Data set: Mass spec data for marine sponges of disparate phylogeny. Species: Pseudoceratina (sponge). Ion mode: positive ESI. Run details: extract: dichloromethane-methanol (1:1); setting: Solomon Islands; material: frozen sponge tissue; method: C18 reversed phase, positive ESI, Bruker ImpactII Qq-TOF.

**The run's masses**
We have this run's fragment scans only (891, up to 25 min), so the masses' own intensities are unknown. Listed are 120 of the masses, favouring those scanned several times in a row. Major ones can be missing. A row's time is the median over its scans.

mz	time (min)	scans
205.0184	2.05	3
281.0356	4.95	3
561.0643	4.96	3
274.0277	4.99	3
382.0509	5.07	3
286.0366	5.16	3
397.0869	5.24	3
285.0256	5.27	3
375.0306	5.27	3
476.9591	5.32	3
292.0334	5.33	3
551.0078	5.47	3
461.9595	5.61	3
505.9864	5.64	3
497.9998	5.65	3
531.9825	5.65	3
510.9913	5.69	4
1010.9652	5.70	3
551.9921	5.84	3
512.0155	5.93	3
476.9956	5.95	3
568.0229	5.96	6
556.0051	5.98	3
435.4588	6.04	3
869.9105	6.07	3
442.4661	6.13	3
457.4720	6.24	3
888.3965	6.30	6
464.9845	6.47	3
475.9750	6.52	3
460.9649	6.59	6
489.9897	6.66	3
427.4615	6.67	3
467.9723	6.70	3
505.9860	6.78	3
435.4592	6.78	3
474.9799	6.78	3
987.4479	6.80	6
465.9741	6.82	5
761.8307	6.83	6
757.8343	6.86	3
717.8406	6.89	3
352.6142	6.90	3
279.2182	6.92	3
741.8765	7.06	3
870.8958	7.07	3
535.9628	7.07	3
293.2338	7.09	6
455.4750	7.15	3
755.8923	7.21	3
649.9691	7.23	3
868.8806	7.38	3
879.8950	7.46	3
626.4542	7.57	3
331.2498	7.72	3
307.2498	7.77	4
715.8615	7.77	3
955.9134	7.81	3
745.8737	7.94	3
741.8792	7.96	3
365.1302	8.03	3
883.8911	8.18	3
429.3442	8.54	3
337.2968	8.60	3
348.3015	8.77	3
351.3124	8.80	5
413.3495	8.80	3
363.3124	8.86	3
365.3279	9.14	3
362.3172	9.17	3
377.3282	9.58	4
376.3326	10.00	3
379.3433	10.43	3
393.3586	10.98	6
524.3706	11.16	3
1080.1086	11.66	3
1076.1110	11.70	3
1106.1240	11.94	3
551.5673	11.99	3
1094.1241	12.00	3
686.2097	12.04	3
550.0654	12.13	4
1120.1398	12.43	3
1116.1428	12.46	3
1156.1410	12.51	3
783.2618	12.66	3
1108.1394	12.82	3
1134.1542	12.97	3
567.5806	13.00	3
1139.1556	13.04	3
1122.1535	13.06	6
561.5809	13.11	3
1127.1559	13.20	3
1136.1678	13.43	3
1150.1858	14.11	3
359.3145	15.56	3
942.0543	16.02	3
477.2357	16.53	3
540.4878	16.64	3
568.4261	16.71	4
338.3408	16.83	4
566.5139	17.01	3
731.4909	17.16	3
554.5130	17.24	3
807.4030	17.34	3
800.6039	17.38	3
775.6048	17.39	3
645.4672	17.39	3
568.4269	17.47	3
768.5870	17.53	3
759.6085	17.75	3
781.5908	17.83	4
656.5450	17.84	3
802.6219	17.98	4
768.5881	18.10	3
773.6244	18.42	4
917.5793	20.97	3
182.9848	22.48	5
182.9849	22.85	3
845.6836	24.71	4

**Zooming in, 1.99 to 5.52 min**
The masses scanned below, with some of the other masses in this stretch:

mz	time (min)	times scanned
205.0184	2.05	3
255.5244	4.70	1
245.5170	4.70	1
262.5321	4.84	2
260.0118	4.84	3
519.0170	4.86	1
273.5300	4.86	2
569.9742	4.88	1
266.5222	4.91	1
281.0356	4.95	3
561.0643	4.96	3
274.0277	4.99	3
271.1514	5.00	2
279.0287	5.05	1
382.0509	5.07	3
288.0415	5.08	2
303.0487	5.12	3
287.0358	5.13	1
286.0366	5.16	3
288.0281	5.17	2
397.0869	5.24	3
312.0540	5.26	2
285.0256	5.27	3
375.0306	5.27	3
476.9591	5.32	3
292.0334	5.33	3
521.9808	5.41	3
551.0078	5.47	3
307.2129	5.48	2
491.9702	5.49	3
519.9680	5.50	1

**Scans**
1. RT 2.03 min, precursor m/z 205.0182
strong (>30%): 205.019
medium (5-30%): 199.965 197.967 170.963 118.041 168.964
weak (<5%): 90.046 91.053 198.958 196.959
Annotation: Reads as inorganic or metal-containing ion. A better scan would help confirm this. (p = 0.77)

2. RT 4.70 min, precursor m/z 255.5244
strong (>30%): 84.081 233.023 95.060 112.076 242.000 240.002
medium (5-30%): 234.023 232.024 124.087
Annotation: Not annotated.

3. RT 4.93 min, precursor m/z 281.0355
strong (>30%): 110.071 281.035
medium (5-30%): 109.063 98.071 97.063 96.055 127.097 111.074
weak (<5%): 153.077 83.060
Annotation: Formula candidates: C8H14N2O5PS+ 0.15.

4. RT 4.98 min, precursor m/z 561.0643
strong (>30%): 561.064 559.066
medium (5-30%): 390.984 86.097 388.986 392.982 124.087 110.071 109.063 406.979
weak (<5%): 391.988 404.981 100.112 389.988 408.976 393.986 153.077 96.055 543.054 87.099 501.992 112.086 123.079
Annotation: By mass alone: 100.112 C6H14N+, 86.097 C5H12N+.

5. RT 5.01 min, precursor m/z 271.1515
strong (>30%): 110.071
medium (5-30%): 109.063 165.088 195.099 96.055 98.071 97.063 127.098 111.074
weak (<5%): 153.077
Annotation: No annotation.

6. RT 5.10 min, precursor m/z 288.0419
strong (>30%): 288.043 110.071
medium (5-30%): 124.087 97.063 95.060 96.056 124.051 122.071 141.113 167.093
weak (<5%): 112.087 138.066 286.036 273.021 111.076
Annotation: Formula candidates: C13H10N3O3S+ 0.09.

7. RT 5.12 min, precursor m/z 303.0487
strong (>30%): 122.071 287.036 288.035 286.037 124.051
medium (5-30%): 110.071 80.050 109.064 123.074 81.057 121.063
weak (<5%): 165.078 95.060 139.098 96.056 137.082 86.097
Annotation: Tentative composition C13H17BrN2Na+. Another ion of the same compound would help confirm this. Much of the strong signal is not assigned to this ion.

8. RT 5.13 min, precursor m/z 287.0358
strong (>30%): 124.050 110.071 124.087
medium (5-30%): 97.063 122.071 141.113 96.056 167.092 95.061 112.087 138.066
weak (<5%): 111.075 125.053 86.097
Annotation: Formula candidates: C10H12ClN4O2S+ 0.42.

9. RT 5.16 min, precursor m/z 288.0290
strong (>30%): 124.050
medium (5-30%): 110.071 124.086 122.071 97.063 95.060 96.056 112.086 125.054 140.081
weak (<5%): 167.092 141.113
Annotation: By mass alone: 95.060 C5H7N2+. Formula candidates: C11H12Cl2N3O2+ 0.41; C9H10N3O6S+ 0.21.

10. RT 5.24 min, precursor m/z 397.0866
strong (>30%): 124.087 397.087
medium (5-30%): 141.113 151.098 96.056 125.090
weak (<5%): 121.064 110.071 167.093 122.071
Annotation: Formula candidates: C16H17N2O10+ 0.23.

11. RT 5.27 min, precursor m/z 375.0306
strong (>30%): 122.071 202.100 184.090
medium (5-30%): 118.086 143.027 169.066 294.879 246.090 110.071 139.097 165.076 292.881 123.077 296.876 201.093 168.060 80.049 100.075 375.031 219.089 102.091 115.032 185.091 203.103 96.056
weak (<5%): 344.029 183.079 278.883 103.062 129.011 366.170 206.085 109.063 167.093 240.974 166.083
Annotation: By mass alone: 118.086 C5H12NO2+, 80.049 C5H6N+.

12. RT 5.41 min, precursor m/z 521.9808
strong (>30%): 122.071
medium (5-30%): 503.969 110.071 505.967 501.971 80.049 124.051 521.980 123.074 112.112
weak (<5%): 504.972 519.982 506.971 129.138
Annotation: The ion is best explained as C17H10BrFN7O7+.
Peak assignments:
m/z 501.971 C17H9BrN7O7+ (loss of HF)
m/z 503.969 C17H8BrFN7O6+ (loss of H2O)
m/z 521.980 C17H10BrFN7O7+ (precursor)

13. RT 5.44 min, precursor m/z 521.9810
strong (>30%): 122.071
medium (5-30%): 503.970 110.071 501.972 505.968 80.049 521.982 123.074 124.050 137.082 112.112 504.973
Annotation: The ion is best explained as C17H10BrFN7O7+.
Peak assignments:
m/z 501.972 C17H9BrN7O7+ (loss of HF)
m/z 503.970 C17H8BrFN7O6+ (loss of H2O)
m/z 521.982 C17H10BrFN7O7+ (precursor)

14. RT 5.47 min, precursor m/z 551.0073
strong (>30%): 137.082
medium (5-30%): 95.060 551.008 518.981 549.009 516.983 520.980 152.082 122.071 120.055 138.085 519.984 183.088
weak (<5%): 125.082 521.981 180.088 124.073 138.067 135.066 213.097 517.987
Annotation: Losses from the precursor: CH4O to 518.981. By mass alone: 95.060 C5H7N2+.

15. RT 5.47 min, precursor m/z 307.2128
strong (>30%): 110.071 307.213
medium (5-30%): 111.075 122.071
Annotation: Tentative composition C16H27N4O2+. (p = 0.63).
Peak assignments:
m/z 110.071 C5H8N3+
m/z 122.071 C6H8N3+
m/z 307.213 C16H27N4O2+ (precursor)

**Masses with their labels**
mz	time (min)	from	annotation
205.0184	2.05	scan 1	probably an inorganic or metal-containing ion
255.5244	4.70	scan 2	not assigned
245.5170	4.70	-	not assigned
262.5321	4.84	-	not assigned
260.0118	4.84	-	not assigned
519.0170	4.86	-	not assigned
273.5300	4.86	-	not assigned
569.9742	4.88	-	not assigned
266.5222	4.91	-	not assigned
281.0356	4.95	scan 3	not assigned
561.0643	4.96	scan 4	not assigned
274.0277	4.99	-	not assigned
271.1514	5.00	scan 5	not assigned
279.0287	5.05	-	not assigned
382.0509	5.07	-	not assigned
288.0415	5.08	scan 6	not assigned
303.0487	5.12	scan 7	tentatively C13H17BrN2Na+ (the spectrum may be mixed)
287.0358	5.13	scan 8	not assigned
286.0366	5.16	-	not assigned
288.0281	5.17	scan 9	not assigned
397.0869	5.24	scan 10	not assigned
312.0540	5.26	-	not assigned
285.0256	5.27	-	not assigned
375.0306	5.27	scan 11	not assigned
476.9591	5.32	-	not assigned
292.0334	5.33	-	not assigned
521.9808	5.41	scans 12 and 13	C17H10BrFN7O7+
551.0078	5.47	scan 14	not assigned
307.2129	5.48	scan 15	tentatively C16H27N4O2+
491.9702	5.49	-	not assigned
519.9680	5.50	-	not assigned